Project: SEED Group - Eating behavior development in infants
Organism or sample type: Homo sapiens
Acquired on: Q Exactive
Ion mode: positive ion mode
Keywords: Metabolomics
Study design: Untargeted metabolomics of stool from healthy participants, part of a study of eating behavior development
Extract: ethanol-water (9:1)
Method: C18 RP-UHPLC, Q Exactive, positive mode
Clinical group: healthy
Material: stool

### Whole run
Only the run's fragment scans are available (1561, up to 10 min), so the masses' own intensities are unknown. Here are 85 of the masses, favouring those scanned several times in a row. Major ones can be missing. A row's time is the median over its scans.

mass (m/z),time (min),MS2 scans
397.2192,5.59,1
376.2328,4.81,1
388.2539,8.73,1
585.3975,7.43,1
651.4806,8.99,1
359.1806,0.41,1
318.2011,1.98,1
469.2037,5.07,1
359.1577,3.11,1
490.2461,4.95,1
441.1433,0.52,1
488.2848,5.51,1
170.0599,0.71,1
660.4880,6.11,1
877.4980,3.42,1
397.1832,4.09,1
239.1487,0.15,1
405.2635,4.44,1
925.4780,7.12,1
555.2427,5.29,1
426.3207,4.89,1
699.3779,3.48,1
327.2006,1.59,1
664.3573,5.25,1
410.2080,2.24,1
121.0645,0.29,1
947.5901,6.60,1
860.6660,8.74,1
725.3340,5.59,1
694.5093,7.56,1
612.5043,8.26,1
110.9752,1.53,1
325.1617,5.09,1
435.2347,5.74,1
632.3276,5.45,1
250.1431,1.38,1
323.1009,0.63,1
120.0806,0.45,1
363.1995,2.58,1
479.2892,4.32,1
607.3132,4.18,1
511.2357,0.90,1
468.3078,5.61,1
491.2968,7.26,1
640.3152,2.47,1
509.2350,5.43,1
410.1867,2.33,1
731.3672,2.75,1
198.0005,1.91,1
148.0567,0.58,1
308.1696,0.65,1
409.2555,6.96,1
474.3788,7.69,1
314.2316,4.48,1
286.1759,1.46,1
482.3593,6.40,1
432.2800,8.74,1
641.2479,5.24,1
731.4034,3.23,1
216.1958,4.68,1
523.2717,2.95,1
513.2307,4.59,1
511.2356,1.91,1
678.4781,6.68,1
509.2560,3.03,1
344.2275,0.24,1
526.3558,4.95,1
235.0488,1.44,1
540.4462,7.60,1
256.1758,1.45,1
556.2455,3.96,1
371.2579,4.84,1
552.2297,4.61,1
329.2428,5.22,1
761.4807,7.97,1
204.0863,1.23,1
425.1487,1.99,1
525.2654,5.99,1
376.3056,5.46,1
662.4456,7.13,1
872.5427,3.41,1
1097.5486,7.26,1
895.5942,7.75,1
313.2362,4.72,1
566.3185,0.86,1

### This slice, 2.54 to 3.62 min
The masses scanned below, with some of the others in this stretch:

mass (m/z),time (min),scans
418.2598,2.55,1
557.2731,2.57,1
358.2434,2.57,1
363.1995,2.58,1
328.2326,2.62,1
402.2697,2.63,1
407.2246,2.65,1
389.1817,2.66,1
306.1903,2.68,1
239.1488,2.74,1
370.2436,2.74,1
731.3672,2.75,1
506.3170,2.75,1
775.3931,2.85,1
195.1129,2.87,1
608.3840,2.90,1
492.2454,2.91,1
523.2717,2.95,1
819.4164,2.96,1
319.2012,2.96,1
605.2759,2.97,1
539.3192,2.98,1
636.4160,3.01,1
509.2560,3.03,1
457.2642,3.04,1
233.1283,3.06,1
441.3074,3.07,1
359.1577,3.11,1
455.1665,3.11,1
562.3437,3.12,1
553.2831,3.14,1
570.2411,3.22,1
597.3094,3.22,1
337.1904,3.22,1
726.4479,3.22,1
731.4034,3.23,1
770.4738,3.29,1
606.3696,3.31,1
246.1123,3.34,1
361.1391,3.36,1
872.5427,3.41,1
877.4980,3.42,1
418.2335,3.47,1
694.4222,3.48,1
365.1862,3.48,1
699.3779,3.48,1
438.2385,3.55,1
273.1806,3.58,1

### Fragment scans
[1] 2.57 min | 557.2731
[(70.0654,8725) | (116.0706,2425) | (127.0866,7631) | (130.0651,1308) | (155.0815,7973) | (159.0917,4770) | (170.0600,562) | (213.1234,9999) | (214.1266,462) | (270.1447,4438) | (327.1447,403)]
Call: Ion C27H37N6O7+, likely [M+H]+ of C27H36N6O7; structure open. Class: Polypeptides.
Chance of each structure for C27H36N6O7 [M+H]+: CC(O)C(NC(=O)C(N)Cc1c[nH]c2ccccc12)C(=O)NCC(=O)N1CCCC1C(=O)N1CCCC1C(=O)O (in silico): 0.22; something else: 0.78
Fragment ions: 70.0654 = C4H8N+; 116.0706 = C5H10NO2+; 127.0866 = C6H11N2O+; 130.0651 = C9H8N+; 155.0815 = C7H11N2O2+; 159.0917 = C10H11N2+; 170.0600 = C11H8NO+; 213.1234 = C10H17N2O3+; 270.1447 = C12H20N3O4+

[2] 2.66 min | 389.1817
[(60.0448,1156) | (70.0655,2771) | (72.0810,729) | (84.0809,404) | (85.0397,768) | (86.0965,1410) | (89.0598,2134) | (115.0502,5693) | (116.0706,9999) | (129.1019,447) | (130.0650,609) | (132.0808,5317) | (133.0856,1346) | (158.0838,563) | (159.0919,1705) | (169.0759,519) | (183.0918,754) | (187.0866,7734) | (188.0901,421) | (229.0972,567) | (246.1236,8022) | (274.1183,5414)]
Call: [M+H]+ of C19H24N4O5; probably NC(CO)C(=O)NC(Cc1c[nH]c2ccccc12)C(=O)N1CCCC1C(=O)O or a near isomer.
Fragment ions: 60.0448 = C2H6NO+; 70.0655 = C4H8N+; 72.0810 = C4H10N+; 84.0809 = C5H10N+; 85.0397 = C3H5N2O+; 86.0965 = C5H12N+; 115.0502 = C4H7N2O2+; 116.0706 = C5H10NO2+; 129.1019 = C6H13N2O+; 130.0650 = C9H8N+; 132.0808 = C9H10N+; 159.0919 = C10H11N2+; 169.0759 = C11H9N2+; 183.0918 = C12H11N2+; 187.0866 = C11H11N2O+; 229.0972 = C13H13N2O2+ (loss of C6H12N2O3); 246.1236 = C13H16N3O2+ (loss of C6H9NO3); 274.1183 = C14H16N3O3+ (loss of C5H9NO2)

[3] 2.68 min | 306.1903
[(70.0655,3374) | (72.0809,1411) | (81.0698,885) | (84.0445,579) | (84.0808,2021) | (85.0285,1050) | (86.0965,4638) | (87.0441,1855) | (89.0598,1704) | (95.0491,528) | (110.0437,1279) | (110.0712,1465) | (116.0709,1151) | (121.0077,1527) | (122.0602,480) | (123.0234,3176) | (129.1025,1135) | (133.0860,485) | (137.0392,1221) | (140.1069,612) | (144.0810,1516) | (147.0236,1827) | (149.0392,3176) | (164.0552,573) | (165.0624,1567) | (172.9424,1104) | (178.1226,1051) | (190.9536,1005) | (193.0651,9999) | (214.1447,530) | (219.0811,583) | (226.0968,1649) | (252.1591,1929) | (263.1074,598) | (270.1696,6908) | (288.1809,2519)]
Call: Ion formula probably C14H28NO6+.
Chance of each structure for C14H27NO6 [M+H]+: amiprilose, CN(C)CCCOC1C(C(O)CO)OC2OC(C)(C)OC21: 0.26; CCCCCCCC(=O)NC1C(O)OC(CO)C(O)C1O: 0.06; something else: 0.68
Fragment ions: 70.0655 = C4H8N+; 72.0809 = C4H10N+; 81.0698 = C6H9+; 84.0445 = C4H6NO+; 84.0808 = C5H10N+; 85.0285 = C4H5O2+; 86.0965 = C5H12N+; 87.0441 = C4H7O2+; 89.0598 = C4H9O2+; 95.0491 = C6H7O+; 116.0709 = C5H10NO2+ (loss of C9H18O4); 122.0602 = C7H8NO+; 140.1069 = C8H14NO+ (loss of C6H14O5); 144.0810 = C10H10N+; 164.0552 = C5H10NO5+ (loss of C9H18O); 178.1226 = C11H16NO+; 252.1591 = C14H22NO3+ (loss of 3 H2O); 270.1696 = C14H24NO4+ (loss of 2 H2O); 288.1809 = C14H26NO5+ (loss of H2O)

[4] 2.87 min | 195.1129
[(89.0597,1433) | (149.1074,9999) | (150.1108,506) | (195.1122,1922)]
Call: Ion C10H15N2O2+, likely [M+H]+ of C10H14N2O2; structure open.
Fragment ions: 149.1074 = C9H13N2+ (loss of CH2O2); 195.1122 = precursor

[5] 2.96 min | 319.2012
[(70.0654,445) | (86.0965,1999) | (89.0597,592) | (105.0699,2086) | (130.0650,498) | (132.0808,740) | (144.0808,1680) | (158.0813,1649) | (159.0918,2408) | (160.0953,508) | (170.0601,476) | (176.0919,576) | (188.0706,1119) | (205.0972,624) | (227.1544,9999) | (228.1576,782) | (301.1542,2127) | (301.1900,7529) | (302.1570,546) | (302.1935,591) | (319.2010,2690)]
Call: Formula only (level 4): C18H26N2O3, [M+H]+.
Fragment ions: 70.0654 = C4H8N+; 86.0965 = C5H12N+; 105.0699 = C8H9+; 130.0650 = C9H8N+ (loss of C9H19NO3); 132.0808 = C9H10N+ (loss of C9H17NO3); 144.0808 = C10H10N+ (loss of C8H17NO3); 158.0813 = C7H12NO3+ (loss of C11H15N); 159.0918 = C10H11N2+ (loss of C8H16O3); 170.0601 = C11H8NO+; 188.0706 = C11H10NO2+ (loss of C7H17NO); 205.0972 = C11H13N2O2+ (loss of C7H14O); 227.1544 = C15H19N2+ (loss of C3H8O3); 301.1900 = C18H25N2O2+ (loss of H2O); 319.2010 = precursor

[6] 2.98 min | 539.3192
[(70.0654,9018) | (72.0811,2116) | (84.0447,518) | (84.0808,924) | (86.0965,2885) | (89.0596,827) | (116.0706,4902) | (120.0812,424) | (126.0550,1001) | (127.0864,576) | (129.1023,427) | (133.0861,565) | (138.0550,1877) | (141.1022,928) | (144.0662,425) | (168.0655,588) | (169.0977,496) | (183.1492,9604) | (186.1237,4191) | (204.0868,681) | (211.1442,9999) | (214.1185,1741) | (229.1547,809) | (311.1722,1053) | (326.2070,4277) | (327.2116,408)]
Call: Ion C25H43N6O7+, likely [M+H]+ of C25H42N6O7; structure open.
Chance of each structure for C25H42N6O7 [M+H]+: CCC(C)C(NC(=O)C1CCCN1C(=O)C(NC(=O)C(N)CC(N)=O)C(C)C)C(=O)N1CCCC1C(=O)O (in silico): 0.08; CC(C)CC(NC(=O)C1CCCN1C(=O)C(NC(=O)C(N)CC(N)=O)C(C)C)C(=O)N1CCCC1C(=O)O (in silico): 0.05; something else: 0.87
Fragment ions: 70.0654 = C4H8N+; 72.0811 = C4H10N+; 84.0447 = C4H6NO+; 84.0808 = C5H10N+; 86.0965 = C5H12N+; 116.0706 = C5H10NO2+; 120.0812 = C8H10N+; 126.0550 = C6H8NO2+; 127.0864 = C6H11N2O+; 129.1023 = C6H13N2O+; 138.0550 = C7H8NO2+; 141.1022 = C7H13N2O+; 144.0662 = C6H10NO3+; 168.0655 = C8H10NO3+; 169.0977 = C8H13N2O2+; 183.1492 = C10H19N2O+; 186.1237 = C8H16N3O2+; 204.0868 = C8H14NO5+; 211.1442 = C11H19N2O2+; 214.1185 = C9H16N3O3+; 229.1547 = C11H21N2O3+; 311.1722 = C14H23N4O4+; 326.2070 = C16H28N3O4+

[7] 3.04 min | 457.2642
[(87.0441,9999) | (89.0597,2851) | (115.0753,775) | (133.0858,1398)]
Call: The ion is C20H41O11+. Class: Organooxygen compounds.
Fragment ions: 87.0441 = C4H7O2+; 89.0597 = C4H9O2+; 115.0753 = C6H11O2+

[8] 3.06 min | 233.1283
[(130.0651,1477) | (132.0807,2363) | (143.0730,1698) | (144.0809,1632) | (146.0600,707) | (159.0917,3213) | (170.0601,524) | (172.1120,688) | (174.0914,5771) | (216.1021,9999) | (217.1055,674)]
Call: Neutral formula C13H16N2O2 ([M+H]+); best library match Tryptophan ethyl ester, SMILES c1(CC(N)C(=O)OCC)c[nH]c2ccccc12.
Fragment ions: 130.0651 = C9H8N+ indolylmethyl (quinolinium); 132.0807 = C9H10N+ (loss of C4H7NO2); 143.0730 = C10H9N+•; 144.0809 = C10H10N+ (loss of C3H7NO2); 146.0600 = C9H8NO+ (loss of C4H9NO); 159.0917 = C10H11N2+ tryptophan immonium; 170.0601 = C11H8NO+; 172.1120 = C12H14N+ (loss of CH3NO2); 174.0914 = C11H12NO+ (loss of C2H5NO); 216.1021 = C13H14NO2+ (loss of NH3)

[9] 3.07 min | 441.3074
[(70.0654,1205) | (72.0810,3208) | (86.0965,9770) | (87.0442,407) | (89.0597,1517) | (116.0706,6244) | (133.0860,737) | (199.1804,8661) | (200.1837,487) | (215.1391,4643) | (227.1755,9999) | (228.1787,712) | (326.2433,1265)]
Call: Ion C22H41N4O5+, likely [M+H]+ of C22H40N4O5; structure open.
Fragment ions: 70.0654 = C4H8N+; 72.0810 = C4H10N+; 86.0965 = C5H12N+; 87.0442 = C4H7O2+; 116.0706 = C5H10NO2+; 199.1804 = C11H23N2O+; 215.1391 = C10H19N2O3+; 227.1755 = C12H23N2O2+; 326.2433 = C17H32N3O3+ (loss of C5H9NO2)

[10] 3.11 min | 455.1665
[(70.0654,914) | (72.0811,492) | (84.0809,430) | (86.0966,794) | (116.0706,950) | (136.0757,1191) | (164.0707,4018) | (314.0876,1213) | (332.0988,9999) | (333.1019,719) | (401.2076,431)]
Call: Level 4: C21H22N6O6 | [M+H]+.
Fragment ions: 70.0654 = C4H8N+; 72.0811 = C4H10N+; 84.0809 = C5H10N+; 86.0966 = C5H12N+; 116.0706 = C5H10NO2+; 136.0757 = C8H10NO+; 164.0707 = C9H10NO2+; 314.0876 = C14H12N5O4+ (loss of C7H11NO2); 332.0988 = C14H14N5O5+ (loss of C7H9NO)

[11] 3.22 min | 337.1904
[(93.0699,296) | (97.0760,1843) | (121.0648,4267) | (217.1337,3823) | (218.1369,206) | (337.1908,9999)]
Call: The ion is C21H25N2O2+.
Fragment ions: 93.0699 = C7H9+; 97.0760 = C5H9N2+; 121.0648 = C8H9O+; 217.1337 = C13H17N2O+ (loss of C8H8O); 337.1908 = precursor

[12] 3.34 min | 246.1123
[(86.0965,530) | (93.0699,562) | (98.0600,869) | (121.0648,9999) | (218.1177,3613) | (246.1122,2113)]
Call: The ion is C14H16NO3+.
Fragment ions: 93.0699 = C7H9+ (loss of C7H7NO3); 98.0600 = C5H8NO+ (loss of C9H8O2); 121.0648 = C8H9O+ (loss of C6H7NO2); 218.1177 = C13H16NO2+ (loss of CO); 246.1122 = precursor

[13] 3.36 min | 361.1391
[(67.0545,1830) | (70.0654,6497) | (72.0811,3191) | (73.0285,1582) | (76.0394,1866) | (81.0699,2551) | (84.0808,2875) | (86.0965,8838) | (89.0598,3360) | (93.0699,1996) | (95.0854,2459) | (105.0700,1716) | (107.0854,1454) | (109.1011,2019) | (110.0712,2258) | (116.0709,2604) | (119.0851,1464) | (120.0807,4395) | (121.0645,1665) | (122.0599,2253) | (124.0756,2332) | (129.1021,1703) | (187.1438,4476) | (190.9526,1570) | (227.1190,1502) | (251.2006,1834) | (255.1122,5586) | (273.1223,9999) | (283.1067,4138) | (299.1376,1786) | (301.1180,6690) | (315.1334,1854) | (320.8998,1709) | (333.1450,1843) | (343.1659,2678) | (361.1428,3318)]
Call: Ion formula probably C18H21N2O6+.
Fragment ions: 67.0545 = C5H7+; 70.0654 = C4H8N+; 72.0811 = C4H10N+; 73.0285 = C3H5O2+; 76.0394 = C2H6NO2+; 81.0699 = C6H9+; 84.0808 = C5H10N+; 86.0965 = C5H12N+; 89.0598 = C4H9O2+; 93.0699 = C7H9+; 95.0854 = C7H11+; 105.0700 = C8H9+; 107.0854 = C8H11+; 109.1011 = C8H13+; 116.0709 = C5H10NO2+; 119.0851 = C9H11+; 120.0807 = C8H10N+; 121.0645 = C8H9O+; 122.0599 = C7H8NO+; 124.0756 = C7H10NO+; 129.1021 = C6H13N2O+; 255.1122 = C15H15N2O2+ (loss of C3H6O4); 273.1223 = C15H17N2O3+ (loss of C3H4O3); 283.1067 = C16H15N2O3+ (loss of C2H6O3); 299.1376 = C17H19N2O3+ (loss of CH2O3); 301.1180 = C16H17N2O4+ (loss of C2H4O2); 315.1334 = C17H19N2O4+ (loss of CH2O2); 333.1450 = C17H21N2O5+ (loss of CO); 361.1428 = precursor

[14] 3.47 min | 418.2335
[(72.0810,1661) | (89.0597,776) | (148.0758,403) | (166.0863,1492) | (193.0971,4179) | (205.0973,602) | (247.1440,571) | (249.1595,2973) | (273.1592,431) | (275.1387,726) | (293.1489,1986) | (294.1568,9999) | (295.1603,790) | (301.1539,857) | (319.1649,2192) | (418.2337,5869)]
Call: C22H32N3O5+ fits the precursor's mass; [M+H]+ of C22H31N3O5. Structure not assigned.
Fragment ions: 72.0810 = C4H10N+; 148.0758 = C9H10NO+; 166.0863 = C9H12NO2+; 193.0971 = C10H13N2O2+; 205.0973 = C11H13N2O2+; 247.1440 = C14H19N2O2+ (loss of C8H13NO3); 249.1595 = C14H21N2O2+ (loss of C8H11NO3); 273.1592 = C16H21N2O2+ (loss of C6H11NO3); 275.1387 = C15H19N2O3+ (loss of C7H13NO2); 293.1489 = C15H21N2O4+ (loss of C7H11NO); 294.1568 = C15H22N2O4+•; 301.1539 = C17H21N2O3+ (loss of C5H11NO2); 319.1649 = C17H23N2O4+ (loss of C5H9NO); 418.2337 = precursor

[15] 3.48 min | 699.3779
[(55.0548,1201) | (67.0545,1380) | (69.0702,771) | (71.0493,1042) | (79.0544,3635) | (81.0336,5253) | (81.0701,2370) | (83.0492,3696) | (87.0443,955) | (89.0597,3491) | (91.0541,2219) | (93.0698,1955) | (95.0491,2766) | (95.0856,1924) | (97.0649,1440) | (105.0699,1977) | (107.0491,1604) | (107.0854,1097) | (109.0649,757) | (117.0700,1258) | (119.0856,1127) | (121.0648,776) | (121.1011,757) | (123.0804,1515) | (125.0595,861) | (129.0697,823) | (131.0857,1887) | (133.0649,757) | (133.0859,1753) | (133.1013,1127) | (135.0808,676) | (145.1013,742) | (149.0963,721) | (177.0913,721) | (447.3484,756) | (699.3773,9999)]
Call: Ion C30H60NaO16+, likely [M+Na]+ of C30H60O16; structure open. Class: Organooxygen compounds. This ion alone may not settle the call.
Fragment ions: 55.0548 = C4H7+; 67.0545 = C5H7+; 69.0702 = C5H9+; 71.0493 = C4H7O+; 79.0544 = C6H7+; 81.0336 = C5H5O+; 81.0701 = C6H9+; 83.0492 = C5H7O+; 87.0443 = C4H7O2+; 89.0597 = C4H9O2+; 91.0541 = C7H7+; 93.0698 = C7H9+; 95.0491 = C6H7O+; 95.0856 = C7H11+; 97.0649 = C6H9O+; 105.0699 = C8H9+; 107.0491 = C7H7O+; 107.0854 = C8H11+; 109.0649 = C7H9O+; 117.0700 = C9H9+; 119.0856 = C9H11+; 121.0648 = C8H9O+; 121.1011 = C9H13+; 123.0804 = C8H11O+; 125.0595 = C7H9O2+; 129.0697 = C10H9+; 131.0857 = C10H11+; 133.0649 = C9H9O+; 135.0808 = C9H11O+; 145.1013 = C11H13+; 149.0963 = C10H13O+; 177.0913 = C11H13O2+; 447.3484 = C28H47O4+; 699.3773 = precursor

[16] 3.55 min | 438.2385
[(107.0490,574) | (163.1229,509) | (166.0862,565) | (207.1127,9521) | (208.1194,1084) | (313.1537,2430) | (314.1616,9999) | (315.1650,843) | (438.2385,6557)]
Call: Tentative formulas, best first: C25H32N3O4+, score 0.55. If right, neutral C25H31N3O4, [M+H]+. If C25H32N3O4+: peaks explained: 313.1537 C18H21N2O3+, 207.1127 C11H15N2O2+, 166.0862 C9H12NO2+, 163.1229 C10H15N2+, 107.0490 C7H7O+. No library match.

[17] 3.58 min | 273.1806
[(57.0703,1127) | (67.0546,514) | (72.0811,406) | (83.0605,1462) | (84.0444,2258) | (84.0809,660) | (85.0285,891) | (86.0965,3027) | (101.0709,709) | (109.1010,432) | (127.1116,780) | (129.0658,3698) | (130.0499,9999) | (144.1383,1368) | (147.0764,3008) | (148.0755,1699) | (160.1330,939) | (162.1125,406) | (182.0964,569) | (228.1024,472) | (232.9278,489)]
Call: [M+H]+ of C13H24N2O4; best candidate, uncertain: N-octanoylglutamine, CCCCCCCC(=O)NC(CCC(N)=O)C(=O)O.
Chance of each structure for C13H24N2O4 [M+H]+: N-octanoylglutamine, CCCCCCCC(=O)NC(CCC(N)=O)C(=O)O: 0.62; something else: 0.38
Fragment ions: 57.0703 = C4H9+; 67.0546 = C5H7+; 72.0811 = C4H10N+; 83.0605 = C4H7N2+ (loss of C9H18O4); 84.0444 = C4H6NO+ (loss of C9H19NO3); 84.0809 = C5H10N+ (loss of C8H15NO4); 85.0285 = C4H5O2+ (loss of C9H20N2O2); 86.0965 = C5H12N+ (loss of C8H13NO4); 101.0709 = C4H9N2O+ (loss of C9H16O3); 109.1010 = C8H13+ (loss of C5H12N2O4); 127.1116 = C8H15O+ (loss of C5H10N2O3); 129.0658 = C5H9N2O2+ (loss of C8H16O2); 130.0499 = C5H8NO3+ (loss of C8H17NO); 144.1383 = C8H18NO+ (loss of C5H7NO3); 147.0764 = C5H11N2O3+ (loss of C8H14O); 148.0755 = C9H10NO+; 160.1330 = C8H18NO2+ (loss of C5H7NO2); 162.1125 = C7H16NO3+ (loss of C6H9NO)

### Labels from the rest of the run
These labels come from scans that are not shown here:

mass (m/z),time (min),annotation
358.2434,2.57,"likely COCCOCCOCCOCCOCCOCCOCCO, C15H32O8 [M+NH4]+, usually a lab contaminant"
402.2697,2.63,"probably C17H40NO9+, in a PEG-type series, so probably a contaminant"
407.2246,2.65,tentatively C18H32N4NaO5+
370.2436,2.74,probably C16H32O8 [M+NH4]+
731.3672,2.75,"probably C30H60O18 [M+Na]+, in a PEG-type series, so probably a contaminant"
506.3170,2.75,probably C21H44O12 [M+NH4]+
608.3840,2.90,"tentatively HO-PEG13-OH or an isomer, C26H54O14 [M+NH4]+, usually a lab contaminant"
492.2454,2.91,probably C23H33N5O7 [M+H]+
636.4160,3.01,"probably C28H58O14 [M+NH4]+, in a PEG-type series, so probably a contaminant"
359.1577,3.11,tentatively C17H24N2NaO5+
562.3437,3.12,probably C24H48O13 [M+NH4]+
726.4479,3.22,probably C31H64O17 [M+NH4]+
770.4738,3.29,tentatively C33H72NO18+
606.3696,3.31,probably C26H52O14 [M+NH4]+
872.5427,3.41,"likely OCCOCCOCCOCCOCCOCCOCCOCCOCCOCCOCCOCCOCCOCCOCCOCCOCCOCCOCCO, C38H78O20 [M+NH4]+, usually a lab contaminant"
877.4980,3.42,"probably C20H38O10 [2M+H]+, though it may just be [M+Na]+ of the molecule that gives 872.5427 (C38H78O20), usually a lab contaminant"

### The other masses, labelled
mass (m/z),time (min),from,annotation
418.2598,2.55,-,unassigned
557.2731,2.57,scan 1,probably C27H36N6O7 [M+H]+
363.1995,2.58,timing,"probably [M+Na]+ of the molecule that gives 358.2434 (likely COCCOCCOCCOCCOCCOCCOCCO), usually a lab contaminant"
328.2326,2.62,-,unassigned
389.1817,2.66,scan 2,"likely NC(CO)C(=O)NC(Cc1c[nH]c2ccccc12)C(=O)N1CCCC1C(=O)O or an isomer, C19H24N4O5 [M+H]+"
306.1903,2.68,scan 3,tentatively C14H28NO6+
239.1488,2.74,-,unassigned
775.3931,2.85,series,"probably an ethoxylated polymer, in a series with steps of C2H4O"
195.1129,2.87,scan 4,probably C10H14N2O2 [M+H]+
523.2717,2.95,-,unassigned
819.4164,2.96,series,"probably an ethoxylated polymer, in a series with steps of C2H4O"
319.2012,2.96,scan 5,probably C18H26N2O3 [M+H]+
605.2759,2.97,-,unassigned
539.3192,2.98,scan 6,probably C25H42N6O7 [M+H]+
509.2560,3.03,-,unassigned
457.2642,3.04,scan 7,C20H41O11+
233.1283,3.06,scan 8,"putatively Tryptophan ethyl ester, C13H16N2O2 [M+H]+"
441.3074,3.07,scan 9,probably C22H40N4O5 [M+H]+
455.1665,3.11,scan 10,probably C21H22N6O6 [M+H]+
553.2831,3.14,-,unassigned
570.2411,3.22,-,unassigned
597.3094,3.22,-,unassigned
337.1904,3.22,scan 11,C21H25N2O2+
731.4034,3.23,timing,probably [M+Na]+ of the molecule that gives 726.4479 (C31H64O17)
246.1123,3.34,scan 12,C14H16NO3+
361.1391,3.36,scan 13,tentatively C18H21N2O6+
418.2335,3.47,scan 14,probably C22H31N3O5 [M+H]+
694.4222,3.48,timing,probably [M+NH4]+ of the molecule that gives 699.3779 (C30H60O16)
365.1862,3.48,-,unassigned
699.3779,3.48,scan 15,probably C30H60O16 [M+Na]+
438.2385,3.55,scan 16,unassigned
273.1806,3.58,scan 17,"tentatively N-octanoylglutamine, C13H24N2O4 [M+H]+"

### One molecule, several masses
- At 2.57 min, 2 masses probably come from one molecule, likely COCCOCCOCCOCCOCCOCCOCCO (C15H32O8), usually a lab contaminant: 358.2434 [M+NH4]+ and 363.1995 [M+Na]+.
- At 3.22 min, 2 masses probably come from one molecule, C31H64O17: 726.4479 [M+NH4]+ and 731.4034 [M+Na]+.
- At 3.48 min, 2 masses probably come from one molecule, C30H60O16: 699.3779 [M+Na]+ and 694.4222 [M+NH4]+.